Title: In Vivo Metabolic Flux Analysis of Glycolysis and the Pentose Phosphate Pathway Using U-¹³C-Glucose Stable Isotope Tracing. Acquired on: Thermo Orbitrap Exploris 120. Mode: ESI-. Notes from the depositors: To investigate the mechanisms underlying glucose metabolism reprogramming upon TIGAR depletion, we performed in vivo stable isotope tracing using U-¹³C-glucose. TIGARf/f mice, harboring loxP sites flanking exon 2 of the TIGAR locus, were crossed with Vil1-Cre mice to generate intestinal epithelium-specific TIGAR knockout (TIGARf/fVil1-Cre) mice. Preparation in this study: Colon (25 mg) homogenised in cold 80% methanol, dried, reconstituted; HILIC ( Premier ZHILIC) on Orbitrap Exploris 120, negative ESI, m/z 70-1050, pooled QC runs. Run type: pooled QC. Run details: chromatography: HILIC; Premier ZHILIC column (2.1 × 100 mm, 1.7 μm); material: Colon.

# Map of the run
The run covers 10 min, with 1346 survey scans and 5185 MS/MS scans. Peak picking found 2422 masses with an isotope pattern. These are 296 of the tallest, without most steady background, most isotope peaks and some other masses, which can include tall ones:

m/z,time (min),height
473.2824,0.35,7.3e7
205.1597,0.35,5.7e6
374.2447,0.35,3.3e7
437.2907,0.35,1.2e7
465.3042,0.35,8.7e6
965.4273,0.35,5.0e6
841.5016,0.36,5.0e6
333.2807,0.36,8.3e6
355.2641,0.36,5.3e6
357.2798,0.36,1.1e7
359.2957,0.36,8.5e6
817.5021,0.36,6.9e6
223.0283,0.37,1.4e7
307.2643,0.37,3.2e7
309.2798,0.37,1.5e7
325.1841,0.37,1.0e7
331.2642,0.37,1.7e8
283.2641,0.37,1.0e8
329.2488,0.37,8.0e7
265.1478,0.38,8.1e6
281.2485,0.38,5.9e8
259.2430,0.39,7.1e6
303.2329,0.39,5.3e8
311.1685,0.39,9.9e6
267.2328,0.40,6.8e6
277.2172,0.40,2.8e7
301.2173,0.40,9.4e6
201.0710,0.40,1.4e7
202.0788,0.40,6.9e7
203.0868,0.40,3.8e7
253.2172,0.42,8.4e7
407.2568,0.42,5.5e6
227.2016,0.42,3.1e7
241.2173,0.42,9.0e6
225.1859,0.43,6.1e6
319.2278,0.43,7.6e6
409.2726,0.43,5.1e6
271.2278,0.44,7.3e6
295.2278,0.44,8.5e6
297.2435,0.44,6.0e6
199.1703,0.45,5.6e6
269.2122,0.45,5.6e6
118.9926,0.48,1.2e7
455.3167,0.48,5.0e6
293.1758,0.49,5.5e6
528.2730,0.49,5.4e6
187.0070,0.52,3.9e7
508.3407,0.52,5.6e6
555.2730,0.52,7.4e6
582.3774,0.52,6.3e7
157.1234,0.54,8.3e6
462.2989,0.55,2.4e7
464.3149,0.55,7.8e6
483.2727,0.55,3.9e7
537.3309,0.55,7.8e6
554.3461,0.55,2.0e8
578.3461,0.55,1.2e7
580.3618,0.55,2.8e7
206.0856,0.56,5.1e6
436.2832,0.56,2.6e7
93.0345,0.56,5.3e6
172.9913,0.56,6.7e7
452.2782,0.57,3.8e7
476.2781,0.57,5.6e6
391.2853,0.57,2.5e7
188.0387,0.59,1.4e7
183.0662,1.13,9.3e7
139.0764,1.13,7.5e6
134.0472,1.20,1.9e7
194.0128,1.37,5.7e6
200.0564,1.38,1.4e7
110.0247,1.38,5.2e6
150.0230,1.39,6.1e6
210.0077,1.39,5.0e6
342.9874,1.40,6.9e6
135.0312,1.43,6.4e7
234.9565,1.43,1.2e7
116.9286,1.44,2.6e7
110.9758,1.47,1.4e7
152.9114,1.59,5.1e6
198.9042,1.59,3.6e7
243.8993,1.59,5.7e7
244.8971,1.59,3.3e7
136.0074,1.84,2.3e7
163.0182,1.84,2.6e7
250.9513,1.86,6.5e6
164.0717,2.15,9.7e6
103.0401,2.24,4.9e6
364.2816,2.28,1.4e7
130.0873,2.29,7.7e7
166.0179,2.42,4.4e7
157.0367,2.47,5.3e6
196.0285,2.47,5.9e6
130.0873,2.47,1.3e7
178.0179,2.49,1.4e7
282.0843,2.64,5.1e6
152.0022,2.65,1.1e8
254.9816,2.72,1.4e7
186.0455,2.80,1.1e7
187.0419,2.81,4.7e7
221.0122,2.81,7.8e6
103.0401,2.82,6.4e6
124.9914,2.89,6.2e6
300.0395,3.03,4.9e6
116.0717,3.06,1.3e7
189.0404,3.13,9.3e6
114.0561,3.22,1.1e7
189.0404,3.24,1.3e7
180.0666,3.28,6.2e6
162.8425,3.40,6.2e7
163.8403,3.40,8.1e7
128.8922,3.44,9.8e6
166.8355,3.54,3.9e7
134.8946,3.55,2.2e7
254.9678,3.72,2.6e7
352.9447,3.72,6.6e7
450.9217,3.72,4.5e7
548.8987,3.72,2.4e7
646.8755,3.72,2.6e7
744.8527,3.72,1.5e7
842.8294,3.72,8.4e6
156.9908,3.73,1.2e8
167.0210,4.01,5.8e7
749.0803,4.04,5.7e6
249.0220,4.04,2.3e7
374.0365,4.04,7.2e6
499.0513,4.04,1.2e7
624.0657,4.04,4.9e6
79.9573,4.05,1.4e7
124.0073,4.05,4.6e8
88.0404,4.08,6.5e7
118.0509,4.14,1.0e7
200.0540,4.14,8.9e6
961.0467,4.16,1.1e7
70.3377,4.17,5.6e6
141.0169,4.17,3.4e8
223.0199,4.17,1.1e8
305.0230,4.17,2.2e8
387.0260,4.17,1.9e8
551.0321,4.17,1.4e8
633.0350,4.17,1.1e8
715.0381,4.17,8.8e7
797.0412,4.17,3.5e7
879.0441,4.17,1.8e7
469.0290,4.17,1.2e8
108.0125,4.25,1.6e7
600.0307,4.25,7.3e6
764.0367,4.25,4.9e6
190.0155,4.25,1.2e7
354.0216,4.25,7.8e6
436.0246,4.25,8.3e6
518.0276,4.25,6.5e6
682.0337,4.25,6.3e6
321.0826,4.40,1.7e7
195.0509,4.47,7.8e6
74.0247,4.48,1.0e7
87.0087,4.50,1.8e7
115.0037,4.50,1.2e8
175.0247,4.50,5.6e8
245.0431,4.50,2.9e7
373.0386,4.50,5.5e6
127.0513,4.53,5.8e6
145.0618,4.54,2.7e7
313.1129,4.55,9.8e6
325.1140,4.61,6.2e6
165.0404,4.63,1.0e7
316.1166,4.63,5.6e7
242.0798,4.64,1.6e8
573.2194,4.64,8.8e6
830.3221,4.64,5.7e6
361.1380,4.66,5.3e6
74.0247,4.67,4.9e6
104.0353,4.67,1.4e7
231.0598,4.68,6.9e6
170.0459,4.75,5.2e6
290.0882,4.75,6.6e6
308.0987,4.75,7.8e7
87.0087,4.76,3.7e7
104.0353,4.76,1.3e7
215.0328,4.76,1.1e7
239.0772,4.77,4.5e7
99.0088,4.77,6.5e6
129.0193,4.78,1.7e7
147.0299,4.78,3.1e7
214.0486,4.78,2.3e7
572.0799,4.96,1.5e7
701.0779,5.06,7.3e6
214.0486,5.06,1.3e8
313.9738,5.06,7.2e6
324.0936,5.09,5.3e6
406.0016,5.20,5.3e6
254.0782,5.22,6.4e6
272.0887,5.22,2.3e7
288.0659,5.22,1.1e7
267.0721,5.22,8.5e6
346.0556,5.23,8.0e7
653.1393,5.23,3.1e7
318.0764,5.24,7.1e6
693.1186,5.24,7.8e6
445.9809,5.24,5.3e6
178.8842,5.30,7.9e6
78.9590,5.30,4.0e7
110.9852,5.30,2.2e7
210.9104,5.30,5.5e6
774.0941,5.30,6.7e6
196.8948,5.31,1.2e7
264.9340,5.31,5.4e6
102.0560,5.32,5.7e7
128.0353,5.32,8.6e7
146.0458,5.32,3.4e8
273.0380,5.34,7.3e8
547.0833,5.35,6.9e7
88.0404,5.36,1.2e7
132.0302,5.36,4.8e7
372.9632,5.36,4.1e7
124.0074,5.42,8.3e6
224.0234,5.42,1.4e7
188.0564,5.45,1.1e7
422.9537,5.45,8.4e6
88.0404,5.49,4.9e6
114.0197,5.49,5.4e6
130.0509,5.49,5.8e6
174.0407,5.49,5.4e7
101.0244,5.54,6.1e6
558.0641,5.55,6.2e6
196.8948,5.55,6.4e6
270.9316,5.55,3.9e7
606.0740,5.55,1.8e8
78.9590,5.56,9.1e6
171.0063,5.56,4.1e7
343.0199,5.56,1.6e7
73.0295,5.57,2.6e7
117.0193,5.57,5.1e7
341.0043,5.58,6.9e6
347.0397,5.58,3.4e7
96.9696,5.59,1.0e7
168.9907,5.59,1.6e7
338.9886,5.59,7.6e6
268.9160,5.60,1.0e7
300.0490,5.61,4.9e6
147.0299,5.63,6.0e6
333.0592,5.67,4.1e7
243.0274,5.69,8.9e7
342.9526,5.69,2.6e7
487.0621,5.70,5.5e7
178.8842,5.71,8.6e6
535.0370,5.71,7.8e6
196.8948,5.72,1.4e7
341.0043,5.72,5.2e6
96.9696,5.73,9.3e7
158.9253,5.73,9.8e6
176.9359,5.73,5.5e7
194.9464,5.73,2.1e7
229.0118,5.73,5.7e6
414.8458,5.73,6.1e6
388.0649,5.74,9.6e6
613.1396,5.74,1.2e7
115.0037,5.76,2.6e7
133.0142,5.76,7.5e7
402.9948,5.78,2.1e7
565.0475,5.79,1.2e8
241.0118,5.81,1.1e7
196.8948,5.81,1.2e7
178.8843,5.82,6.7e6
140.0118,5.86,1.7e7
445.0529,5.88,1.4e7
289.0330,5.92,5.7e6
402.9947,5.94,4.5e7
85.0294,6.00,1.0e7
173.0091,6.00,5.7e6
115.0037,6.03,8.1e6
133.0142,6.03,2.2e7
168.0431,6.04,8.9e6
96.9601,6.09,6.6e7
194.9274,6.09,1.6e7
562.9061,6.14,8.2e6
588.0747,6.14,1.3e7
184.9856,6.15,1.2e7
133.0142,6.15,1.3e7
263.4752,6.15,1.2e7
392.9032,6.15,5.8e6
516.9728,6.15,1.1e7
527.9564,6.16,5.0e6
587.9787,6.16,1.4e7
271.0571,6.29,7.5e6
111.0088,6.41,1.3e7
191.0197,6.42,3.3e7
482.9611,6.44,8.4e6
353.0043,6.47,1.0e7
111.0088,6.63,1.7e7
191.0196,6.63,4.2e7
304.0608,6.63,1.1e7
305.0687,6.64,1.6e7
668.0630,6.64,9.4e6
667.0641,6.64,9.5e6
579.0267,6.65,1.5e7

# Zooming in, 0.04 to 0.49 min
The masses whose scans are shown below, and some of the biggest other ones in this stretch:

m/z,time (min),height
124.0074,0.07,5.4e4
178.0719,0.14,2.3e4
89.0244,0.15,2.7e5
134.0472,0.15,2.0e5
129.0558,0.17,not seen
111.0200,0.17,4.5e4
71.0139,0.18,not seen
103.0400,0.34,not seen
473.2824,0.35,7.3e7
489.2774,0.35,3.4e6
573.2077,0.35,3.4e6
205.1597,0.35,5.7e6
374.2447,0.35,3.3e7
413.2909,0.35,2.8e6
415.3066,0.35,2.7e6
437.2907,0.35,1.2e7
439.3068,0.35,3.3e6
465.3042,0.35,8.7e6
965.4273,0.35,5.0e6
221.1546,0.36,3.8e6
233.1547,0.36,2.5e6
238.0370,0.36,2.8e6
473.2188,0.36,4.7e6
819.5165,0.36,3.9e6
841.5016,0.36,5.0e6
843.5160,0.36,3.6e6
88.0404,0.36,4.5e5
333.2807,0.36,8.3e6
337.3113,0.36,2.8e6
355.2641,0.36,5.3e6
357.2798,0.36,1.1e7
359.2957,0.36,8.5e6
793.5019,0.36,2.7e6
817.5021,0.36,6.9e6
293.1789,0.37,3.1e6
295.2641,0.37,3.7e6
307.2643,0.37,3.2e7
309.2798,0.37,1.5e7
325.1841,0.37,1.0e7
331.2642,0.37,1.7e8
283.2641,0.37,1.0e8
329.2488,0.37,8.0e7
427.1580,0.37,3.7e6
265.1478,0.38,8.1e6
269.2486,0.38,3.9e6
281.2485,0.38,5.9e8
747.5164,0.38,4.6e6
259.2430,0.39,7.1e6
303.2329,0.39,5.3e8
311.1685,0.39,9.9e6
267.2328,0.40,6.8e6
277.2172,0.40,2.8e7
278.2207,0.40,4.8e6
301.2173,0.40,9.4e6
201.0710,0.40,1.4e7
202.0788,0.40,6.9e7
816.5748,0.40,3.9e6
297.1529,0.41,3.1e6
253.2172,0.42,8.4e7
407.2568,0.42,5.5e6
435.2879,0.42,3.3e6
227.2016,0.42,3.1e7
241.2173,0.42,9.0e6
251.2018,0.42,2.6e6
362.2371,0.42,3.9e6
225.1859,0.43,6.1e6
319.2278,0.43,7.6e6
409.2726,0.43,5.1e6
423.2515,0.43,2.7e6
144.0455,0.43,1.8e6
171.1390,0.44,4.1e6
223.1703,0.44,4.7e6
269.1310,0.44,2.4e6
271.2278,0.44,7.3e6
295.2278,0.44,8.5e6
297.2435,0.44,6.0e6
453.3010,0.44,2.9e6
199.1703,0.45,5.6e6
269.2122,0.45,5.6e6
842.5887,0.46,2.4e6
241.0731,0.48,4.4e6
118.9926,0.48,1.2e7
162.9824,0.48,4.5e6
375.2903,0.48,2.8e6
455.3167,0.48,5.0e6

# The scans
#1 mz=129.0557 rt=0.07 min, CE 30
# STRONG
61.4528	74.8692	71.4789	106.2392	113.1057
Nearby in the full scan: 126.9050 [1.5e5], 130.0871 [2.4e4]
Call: Ion formula C6H9O3-; adduct and structure open. A better scan would help confirm this. Much of the strong signal is not assigned to this ion.

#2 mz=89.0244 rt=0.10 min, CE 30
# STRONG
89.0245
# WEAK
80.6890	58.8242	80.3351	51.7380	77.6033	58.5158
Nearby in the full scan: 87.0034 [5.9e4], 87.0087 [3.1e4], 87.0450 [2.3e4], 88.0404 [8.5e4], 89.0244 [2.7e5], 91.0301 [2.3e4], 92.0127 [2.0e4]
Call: Ion formula C3H5O3-; adduct and structure open. A better scan would help confirm this.

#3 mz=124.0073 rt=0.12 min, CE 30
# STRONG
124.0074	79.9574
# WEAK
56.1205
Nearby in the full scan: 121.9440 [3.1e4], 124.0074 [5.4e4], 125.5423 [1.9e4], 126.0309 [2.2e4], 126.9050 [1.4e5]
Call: Ion C2H6NO3S-, likely [M-H]- of C2H7NO3S; structure open. A better scan would help confirm this.
Possible structures for C2H7NO3S [M-H]- (probability): Taurine, NCCS(=O)(=O)O: 0.44 | dimethylsulfamic acid, CN(C)S(=O)(=O)O: 0.04 | other: 0.52

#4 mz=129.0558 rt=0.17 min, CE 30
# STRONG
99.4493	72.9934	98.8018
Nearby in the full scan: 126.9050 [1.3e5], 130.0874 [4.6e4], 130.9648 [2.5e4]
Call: Ion formula C6H9O3-; adduct and structure open. A better scan would help confirm this.

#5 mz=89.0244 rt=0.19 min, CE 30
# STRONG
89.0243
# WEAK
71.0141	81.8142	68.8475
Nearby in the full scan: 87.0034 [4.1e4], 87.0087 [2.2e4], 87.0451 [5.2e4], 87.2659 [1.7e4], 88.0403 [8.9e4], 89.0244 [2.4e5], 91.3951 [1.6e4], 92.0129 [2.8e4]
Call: Ion formula C3H5O3-; adduct and structure open. A better scan would help confirm this.

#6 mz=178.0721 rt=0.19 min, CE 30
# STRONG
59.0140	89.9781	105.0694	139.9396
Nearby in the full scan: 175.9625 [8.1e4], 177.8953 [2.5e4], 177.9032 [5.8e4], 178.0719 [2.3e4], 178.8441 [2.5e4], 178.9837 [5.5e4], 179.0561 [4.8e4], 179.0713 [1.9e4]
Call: Ion C6H12NO5-, likely [M-H]- of C6H13NO5; structure open. The spectrum may be mixed.
Possible structures for C6H13NO5 [M-H]- (probability): Kanosamine, NC(C(O)C=O)C(O)C(O)CO: 0.11 | Glucosamine, NC1C(O)OC(CO)C(O)C1O: 0.04 | 6-iminohexane-1,2,3,4,5-pentol, N=CC(O)C(O)C(O)C(O)CO: 0.03 | other: 0.82
Assigned peaks: 59.0140 C2H3O2-

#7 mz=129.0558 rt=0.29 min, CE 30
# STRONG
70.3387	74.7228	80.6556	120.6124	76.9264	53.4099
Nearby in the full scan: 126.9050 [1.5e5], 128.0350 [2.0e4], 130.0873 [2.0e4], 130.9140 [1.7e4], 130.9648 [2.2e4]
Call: Best ion formula, uncertain: C6H9O3-. A better scan would help confirm this. Much of the strong signal is not assigned to this ion.

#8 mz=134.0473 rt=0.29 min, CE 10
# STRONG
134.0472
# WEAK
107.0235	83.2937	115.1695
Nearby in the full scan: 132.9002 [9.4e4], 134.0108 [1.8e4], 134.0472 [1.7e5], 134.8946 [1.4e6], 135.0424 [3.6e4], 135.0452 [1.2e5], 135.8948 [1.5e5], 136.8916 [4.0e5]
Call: Ion formula C5H4N5-; adduct and structure open. A better scan would help confirm this.

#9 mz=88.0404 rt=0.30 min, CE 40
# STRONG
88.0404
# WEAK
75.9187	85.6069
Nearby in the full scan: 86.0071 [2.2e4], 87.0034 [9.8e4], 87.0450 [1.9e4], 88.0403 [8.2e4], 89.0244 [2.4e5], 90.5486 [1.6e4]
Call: Best ion formula, uncertain: C3H6NO2-. A better scan would help confirm this.

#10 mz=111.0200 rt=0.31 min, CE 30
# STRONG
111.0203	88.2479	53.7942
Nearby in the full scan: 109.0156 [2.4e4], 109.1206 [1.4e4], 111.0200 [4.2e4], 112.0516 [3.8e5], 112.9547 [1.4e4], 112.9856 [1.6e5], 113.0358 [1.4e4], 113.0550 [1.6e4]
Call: Best ion formula, uncertain: C4H3N2O2-. Another ion of the same compound would help confirm this.

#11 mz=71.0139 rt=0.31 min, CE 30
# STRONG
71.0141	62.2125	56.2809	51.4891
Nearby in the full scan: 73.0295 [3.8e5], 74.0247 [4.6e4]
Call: Ion formula C3H3O2-; adduct and structure open. Another ion of the same compound would help confirm this. Much of the strong signal is not assigned to this ion.

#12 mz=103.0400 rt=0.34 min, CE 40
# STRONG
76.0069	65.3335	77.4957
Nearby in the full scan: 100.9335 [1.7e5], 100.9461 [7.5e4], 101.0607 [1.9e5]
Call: Ion formula C4H7O3-; adduct and structure open. Another ion of the same compound would help confirm this. Much of the strong signal is not assigned to this ion.

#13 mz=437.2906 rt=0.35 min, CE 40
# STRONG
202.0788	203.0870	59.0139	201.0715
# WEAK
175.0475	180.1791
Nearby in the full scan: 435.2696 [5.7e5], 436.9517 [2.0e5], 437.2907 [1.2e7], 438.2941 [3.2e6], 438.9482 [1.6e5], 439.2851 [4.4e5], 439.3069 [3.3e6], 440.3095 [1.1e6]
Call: Level 4: C25H41O6-.
Assigned peaks: 59.0139 C2H3O2-

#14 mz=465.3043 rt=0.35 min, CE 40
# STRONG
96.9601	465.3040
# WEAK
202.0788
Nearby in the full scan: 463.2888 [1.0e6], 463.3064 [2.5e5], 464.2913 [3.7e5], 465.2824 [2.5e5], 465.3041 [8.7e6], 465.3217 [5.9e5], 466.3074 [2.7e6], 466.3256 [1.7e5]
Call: Likely cholesterol sulfate, CC(C)CCCC(C)C1CCC2C3CC=C4CC(OS(=O)(=O)O)CCC4(C)C3CCC12C or a close isomer (C27H46O4S, [M-H]-).
Possible structures for C27H46O4S [M-H]- (probability): cholesterol sulfate, CC(C)CCCC(C)C1CCC2C3CC=C4CC(OS(=O)(=O)O)CCC4(C)C3CCC12C: 0.36 | CC(C)CCCC(C)C1CCC2C3CC=C4C(OS(=O)(=O)O)CCCC4(C)C3CCC12C: 0.03 | other: 0.61
Assigned peaks: 465.3040 precursor | 96.9601 HO4S-

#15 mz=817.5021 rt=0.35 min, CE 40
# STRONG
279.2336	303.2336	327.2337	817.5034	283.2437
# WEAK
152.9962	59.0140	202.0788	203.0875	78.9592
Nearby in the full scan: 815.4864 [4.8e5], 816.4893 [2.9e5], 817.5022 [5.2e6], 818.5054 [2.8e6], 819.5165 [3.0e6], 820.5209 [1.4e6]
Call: Lipid: PG 40:8 (C46H75O10P, [M-H]-).
Assigned peaks: 817.5034 precursor | 327.2337 C22H31O2- | 303.2336 C20H31O2- | 283.2437 C21H31- | 279.2336 C18H31O2- | 152.9962 C3H6O5P- | 78.9592 O3P- | 59.0140 C2H3O2-

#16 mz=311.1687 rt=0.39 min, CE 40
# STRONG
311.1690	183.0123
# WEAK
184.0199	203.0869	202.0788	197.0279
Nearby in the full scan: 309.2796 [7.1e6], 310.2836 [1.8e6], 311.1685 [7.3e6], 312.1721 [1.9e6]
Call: Ion C17H27O3S-, likely [M-H]- of C17H28O3S; structure open. Likely class: Benzene and substituted derivatives.
Possible structures for C17H28O3S [M-H]- (probability): 4-undecan-3-ylbenzenesulfonic acid, CCCCCCCCC(CC)c1ccc(S(=O)(=O)O)cc1: 0.13 | 4-undecan-6-ylbenzenesulfonic acid, CCCCCC(CCCCC)c1ccc(S(=O)(=O)O)cc1: 0.11 | C11-LAS, CCCCCCC(CCCC)c1ccc(S(=O)(=O)O)cc1: 0.07 | 4-undecan-2-ylbenzenesulfonic acid, CCCCCCCCCC(C)c1ccc(S(=O)(=O)O)cc1: 0.07 | other: 0.62
Assigned peaks: 311.1690 precursor | 197.0279 C9H9O3S- | 184.0199 C8H8O3S-• | 183.0123 C8H7O3S-

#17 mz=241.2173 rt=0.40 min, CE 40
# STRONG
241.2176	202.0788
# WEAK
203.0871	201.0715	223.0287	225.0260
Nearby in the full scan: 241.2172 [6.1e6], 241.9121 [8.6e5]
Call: Ion formula C15H29O2-; adduct and structure open.

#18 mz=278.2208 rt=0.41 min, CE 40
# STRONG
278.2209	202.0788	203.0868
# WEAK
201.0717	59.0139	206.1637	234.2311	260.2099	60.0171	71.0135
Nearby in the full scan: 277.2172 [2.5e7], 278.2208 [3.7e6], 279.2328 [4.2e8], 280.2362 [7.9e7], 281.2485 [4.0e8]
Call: Ion formula C18H29O2-; adduct and structure open. What was isolated is the M+1 isotope of that ion.

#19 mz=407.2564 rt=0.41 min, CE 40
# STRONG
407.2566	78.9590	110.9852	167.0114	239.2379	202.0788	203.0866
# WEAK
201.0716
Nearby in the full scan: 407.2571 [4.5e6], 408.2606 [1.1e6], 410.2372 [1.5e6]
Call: Ion formula C20H40O6P-; adduct and structure open.
Assigned peaks: 407.2566 precursor | 239.2379 C16H31O- | 167.0114 C4H8O5P- | 110.9852 CH4O4P- | 78.9590 O3P-

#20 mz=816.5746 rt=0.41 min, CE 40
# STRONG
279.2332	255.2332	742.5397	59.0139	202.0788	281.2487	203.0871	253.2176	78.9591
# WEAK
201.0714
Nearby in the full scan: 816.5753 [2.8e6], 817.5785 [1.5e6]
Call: [M+CH3COO]- of PC 16:0_18:2, C42H80NO8P (rule-based lipid annotation). Double-bond positions are not determined.
Assigned peaks: 742.5397 C41H77NO8P- (C3H6O2 lost) | 281.2487 C18H33O2- | 279.2332 C18H31O2- | 255.2332 C16H31O2- | 253.2176 C16H29O2- | 78.9591 O3P- | 59.0139 C2H3O2-

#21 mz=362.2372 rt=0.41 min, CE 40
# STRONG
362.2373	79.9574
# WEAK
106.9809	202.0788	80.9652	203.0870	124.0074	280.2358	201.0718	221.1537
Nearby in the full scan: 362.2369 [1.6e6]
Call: Tentatively Tau-C16:0, CCCCCCCCCCCCCCCC(=O)NCCS(=O)(=O)O or a related isomer (C18H37NO4S, [M-H]-).
Assigned peaks: 362.2373 precursor | 124.0074 C2H6NO3S- | 106.9809 C2H3O3S- | 80.9652 HO3S-

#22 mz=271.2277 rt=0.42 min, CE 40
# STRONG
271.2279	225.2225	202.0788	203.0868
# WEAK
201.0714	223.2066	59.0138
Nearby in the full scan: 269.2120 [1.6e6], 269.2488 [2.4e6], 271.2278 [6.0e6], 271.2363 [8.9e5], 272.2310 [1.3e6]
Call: Ion formula C16H31O3-; adduct and structure open. Likely class: Fatty Acyls.
Assigned peaks: 271.2279 precursor | 225.2225 C15H29O- (CH2O2 lost) | 223.2066 C15H27O- (CH4O2 lost) | 59.0138 C2H3O2-

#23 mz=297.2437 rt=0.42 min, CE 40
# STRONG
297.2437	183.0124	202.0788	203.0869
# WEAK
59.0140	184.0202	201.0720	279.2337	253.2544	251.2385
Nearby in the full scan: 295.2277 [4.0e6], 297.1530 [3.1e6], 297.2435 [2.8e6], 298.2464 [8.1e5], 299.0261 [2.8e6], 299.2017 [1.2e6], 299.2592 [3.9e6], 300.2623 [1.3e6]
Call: Ion formula C18H33O3-; adduct and structure open. The spectrum may be mixed.

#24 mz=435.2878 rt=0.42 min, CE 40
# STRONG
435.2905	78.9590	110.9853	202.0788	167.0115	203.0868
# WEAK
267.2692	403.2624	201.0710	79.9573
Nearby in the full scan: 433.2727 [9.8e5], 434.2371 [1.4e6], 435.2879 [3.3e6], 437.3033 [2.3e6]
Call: Ion C22H44O6P-, likely [M-H]- of C22H45O6P; structure open.
Possible structures for C22H45O6P [M-H]- (probability): CCCCCCCCCCCCCCCCC=COCC(O)COP(=O)(O)OC (in silico): 0.12 | other: 0.88
Assigned peaks: 435.2905 precursor | 403.2624 C21H40O5P- (CH4O lost) | 267.2692 C18H35O- | 167.0115 C4H8O5P- | 110.9853 CH4O4P- | 78.9590 O3P-

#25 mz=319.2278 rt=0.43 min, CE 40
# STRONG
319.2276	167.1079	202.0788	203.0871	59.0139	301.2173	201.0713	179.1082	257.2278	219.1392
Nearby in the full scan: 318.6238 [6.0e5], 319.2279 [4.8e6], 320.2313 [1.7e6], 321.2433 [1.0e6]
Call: Likely the lipid FA 20:4;O (C20H32O3, [M-H]-).
Assigned peaks: 319.2276 precursor | 301.2173 C20H29O2- (H2O lost) | 257.2278 C19H29- (CH2O3 lost) | 219.1392 C14H19O2- | 179.1082 C11H15O2- | 167.1079 C10H15O2- | 59.0139 C2H3O2-

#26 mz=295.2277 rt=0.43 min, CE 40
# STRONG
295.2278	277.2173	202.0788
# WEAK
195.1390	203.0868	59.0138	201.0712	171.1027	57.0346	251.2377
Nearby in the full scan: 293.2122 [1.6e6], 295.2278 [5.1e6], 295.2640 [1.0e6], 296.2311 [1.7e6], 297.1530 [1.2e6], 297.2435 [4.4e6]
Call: Ion C18H31O3-, likely [M-H]- of C18H32O3; structure open.
Assigned peaks: 295.2278 precursor | 277.2173 C18H29O2- (H2O lost) | 251.2377 C17H31O- (CO2 lost) | 195.1390 C12H19O2- | 171.1027 C9H15O3- | 59.0138 C2H3O2- | 57.0346 C3H5O-

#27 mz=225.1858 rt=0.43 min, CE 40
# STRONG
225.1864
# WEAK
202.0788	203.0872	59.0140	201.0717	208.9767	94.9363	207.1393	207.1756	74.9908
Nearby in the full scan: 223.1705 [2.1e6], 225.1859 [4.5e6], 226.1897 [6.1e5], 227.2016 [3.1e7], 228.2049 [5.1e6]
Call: Ion formula C14H25O2-; adduct and structure open.

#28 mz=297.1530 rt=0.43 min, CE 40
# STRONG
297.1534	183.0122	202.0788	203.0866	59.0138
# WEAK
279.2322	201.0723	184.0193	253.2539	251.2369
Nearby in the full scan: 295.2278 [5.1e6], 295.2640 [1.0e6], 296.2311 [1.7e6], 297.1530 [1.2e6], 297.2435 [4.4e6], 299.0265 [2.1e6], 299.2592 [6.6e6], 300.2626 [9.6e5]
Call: Ion C16H25O3S-, likely [M-H]- of C16H26O3S; structure open. The spectrum may be mixed.

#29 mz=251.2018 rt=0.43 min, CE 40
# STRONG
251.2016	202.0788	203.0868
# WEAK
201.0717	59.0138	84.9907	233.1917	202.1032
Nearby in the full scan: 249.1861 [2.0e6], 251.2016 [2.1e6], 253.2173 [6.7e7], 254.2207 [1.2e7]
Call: Best ion formula, uncertain: C16H27O2-. Possibly formed in the source.

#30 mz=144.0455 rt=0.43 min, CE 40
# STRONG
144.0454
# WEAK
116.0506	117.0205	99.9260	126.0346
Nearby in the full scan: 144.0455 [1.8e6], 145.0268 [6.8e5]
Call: Ion C9H6NO-, likely [M-H]- of C9H7NO; structure open.
Possible structures for C9H7NO [M-H]- (probability): Indole-3-carboxaldehyde, O=Cc1c[nH]c2ccccc12: 0.41 | other: 0.59
Assigned peaks: 144.0454 precursor | 116.0506 C8H6N- (CO lost)

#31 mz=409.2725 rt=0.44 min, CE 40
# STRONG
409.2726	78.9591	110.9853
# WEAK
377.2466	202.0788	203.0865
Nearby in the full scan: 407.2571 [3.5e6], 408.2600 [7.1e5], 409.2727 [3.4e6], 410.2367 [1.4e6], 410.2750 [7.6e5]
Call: Tentatively mlpa(O-16:0), CCCCCCCCCCCCCCCCOCC(O)COP(=O)(O)OC or a related isomer (C20H43O6P, [M-H]-).
Possible structures for C20H43O6P [M-H]- (probability): mlpa(O-16:0), CCCCCCCCCCCCCCCCOCC(O)COP(=O)(O)OC: 0.41 | CCCCCCCCCCCCCCCCOCC(CO)OP(=O)(O)OC (in silico): 0.04 | 2,3-dioctoxypropyl methyl hydrogen phosphate, CCCCCCCCOCC(COP(=O)(O)OC)OCCCCCCCC: 0.04 | other: 0.51
Assigned peaks: 409.2726 precursor | 377.2466 C19H38O5P- (CH4O lost) | 110.9853 CH4O4P- | 78.9591 O3P-

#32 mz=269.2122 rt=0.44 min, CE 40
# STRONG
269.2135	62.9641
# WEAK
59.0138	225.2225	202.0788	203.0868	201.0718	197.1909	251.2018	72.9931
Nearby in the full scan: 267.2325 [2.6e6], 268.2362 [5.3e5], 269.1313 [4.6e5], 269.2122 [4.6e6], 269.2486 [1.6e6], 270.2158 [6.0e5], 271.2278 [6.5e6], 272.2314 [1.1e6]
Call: Ion C16H29O3-, likely [M-H]- of C16H30O3; structure open.

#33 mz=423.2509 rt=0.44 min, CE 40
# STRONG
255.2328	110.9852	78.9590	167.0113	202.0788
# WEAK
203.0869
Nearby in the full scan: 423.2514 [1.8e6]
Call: Tentatively CCCCCCCCCCCCCCCC(=O)OCC(O)COP(=O)(O)OC or a related isomer (C20H41O7P, [M-H]-). Likely class: Glycerophospholipids.
Assigned peaks: 255.2328 C16H31O2- | 167.0113 C4H8O5P- | 110.9852 CH4O4P- | 78.9590 O3P-

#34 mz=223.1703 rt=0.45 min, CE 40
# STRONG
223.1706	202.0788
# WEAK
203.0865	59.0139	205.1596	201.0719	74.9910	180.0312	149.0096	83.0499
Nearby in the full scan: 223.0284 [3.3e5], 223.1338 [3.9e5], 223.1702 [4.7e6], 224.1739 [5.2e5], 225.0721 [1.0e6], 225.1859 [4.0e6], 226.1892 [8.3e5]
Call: Best ion formula, uncertain: C14H23O2-.

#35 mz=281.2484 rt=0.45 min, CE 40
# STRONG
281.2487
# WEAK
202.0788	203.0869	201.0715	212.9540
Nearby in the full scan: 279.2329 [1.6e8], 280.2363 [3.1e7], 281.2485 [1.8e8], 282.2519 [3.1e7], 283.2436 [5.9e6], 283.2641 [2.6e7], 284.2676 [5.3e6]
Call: Ion formula C18H33O2-; adduct and structure open. Possibly formed in the source.

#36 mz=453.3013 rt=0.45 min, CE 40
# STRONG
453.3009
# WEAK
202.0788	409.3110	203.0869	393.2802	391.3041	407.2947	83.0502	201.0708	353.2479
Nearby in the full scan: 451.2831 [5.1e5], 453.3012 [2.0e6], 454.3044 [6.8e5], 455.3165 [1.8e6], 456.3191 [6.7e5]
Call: Ion formula C29H41O4-; adduct and structure open.
Assigned peaks: 453.3009 precursor | 409.3110 C28H41O2- (CO2 lost) | 407.2947 C28H39O2- (CH2O2 lost) | 393.2802 C27H37O2- (C2H4O2 lost) | 353.2479 C24H33O2- | 83.0502 C5H7O-

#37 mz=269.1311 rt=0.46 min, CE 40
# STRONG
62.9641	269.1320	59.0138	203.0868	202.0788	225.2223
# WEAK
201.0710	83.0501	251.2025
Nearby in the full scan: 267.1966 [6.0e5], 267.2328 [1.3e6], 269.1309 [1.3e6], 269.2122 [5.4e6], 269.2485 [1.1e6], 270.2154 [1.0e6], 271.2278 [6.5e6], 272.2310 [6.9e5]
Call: Best ion formula, uncertain: C14H22O3P-. The spectrum may be mixed.
Possible structures for C14H23O3P [M-H]- (probability): (2,4-ditert-butylphenyl) dihydrogen phosphite, CC(C)(C)c1ccc(OP(O)O)c(C(C)(C)C)c1: 0.13 | (3,5-ditert-butylphenyl) dihydrogen phosphite, CC(C)(C)c1cc(OP(O)O)cc(C(C)(C)C)c1: 0.03 | other: 0.84

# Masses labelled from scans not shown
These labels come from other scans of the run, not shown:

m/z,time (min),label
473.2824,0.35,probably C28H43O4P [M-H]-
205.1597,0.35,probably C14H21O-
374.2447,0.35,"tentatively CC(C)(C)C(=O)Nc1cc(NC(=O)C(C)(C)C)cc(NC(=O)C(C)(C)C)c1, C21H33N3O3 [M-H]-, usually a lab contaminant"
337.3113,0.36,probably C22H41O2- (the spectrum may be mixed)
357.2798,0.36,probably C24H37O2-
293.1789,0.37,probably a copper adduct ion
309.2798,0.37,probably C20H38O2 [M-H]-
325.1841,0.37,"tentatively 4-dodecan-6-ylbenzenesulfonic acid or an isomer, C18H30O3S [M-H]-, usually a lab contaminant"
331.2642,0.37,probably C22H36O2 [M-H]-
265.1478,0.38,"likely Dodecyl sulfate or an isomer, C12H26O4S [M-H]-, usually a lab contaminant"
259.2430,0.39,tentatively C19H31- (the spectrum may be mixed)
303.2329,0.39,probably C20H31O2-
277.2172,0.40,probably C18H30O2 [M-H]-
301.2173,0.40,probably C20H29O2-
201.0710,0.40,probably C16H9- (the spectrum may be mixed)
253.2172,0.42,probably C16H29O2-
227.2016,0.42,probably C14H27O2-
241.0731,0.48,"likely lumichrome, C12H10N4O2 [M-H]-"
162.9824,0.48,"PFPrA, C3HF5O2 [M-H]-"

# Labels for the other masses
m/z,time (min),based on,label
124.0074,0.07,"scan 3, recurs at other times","probably C2H7NO3S [M-H]- (perhaps background, or a peak's tail)"
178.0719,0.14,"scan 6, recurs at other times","probably C6H13NO5 [M-H]- (the spectrum may be mixed) (perhaps background, or a peak's tail)"
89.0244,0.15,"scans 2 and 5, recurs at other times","probably C3H5O3- (perhaps background, or a peak's tail)"
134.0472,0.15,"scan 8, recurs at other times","probably C5H4N5- (perhaps background, or a peak's tail)"
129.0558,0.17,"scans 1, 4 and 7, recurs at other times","probably C6H9O3- (the spectrum may be mixed) (not in the survey scan, so doubtful) (perhaps background, or a peak's tail)"
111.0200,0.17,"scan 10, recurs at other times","tentatively C4H3N2O2- (perhaps background, or a peak's tail)"
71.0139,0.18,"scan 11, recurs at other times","probably C3H3O2- (the spectrum may be mixed) (not in the survey scan, so doubtful) (perhaps background, or a peak's tail)"
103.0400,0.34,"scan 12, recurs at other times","probably C4H7O3- (the spectrum may be mixed) (not in the survey scan, so doubtful) (perhaps background, or a peak's tail)"
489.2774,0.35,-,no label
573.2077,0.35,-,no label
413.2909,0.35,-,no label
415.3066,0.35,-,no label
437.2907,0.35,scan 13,C25H41O6-
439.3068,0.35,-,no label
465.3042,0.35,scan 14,"likely cholesterol sulfate or an isomer, C27H46O4S [M-H]-"
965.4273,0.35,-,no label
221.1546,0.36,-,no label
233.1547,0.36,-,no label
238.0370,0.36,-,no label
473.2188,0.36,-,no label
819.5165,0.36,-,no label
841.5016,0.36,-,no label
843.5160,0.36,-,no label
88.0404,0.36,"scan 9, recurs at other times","tentatively C3H6NO2- (perhaps background, or a peak's tail)"
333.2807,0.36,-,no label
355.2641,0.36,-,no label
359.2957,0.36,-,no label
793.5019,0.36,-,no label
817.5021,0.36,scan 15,"PG 40:8 or its isomer BMP, C46H75O10P [M-H]-"
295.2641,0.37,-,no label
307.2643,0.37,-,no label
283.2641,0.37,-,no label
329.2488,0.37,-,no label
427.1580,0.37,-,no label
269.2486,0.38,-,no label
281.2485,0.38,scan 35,probably C18H33O2-
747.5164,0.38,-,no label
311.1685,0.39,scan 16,probably C17H28O3S [M-H]-
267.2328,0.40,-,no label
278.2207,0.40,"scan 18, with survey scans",probably an isotope peak of 277.2172
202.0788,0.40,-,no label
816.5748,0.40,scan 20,"PC 16:0_18:2, C42H80NO8P [M+CH3COO]-"
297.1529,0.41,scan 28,probably C16H26O3S [M-H]- (the spectrum may be mixed)
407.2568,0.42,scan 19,C20H40O6P-
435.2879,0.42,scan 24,probably C22H45O6P [M-H]-
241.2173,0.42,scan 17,probably C15H29O2-
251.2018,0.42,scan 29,tentatively C16H27O2-
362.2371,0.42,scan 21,"tentatively Tau-C16:0 or an isomer, C18H37NO4S [M-H]-"
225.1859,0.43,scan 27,probably C14H25O2-
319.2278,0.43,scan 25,"likely FA 20:4;O, C20H32O3 [M-H]-"
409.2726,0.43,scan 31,"tentatively mlpa(O-16:0) or an isomer, C20H43O6P [M-H]-"
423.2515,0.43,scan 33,"tentatively CCCCCCCCCCCCCCCC(=O)OCC(O)COP(=O)(O)OC or an isomer, C20H41O7P [M-H]-"
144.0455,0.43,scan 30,probably C9H7NO [M-H]-
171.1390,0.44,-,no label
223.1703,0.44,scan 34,tentatively C14H23O2-
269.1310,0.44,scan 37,tentatively C14H22O3P- (the spectrum may be mixed)
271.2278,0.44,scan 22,C16H31O3-
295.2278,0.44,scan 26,probably C18H32O3 [M-H]-
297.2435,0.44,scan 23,probably C18H33O3- (the spectrum may be mixed)
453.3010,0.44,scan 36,C29H41O4-
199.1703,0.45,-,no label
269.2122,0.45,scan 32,probably C16H30O3 [M-H]-
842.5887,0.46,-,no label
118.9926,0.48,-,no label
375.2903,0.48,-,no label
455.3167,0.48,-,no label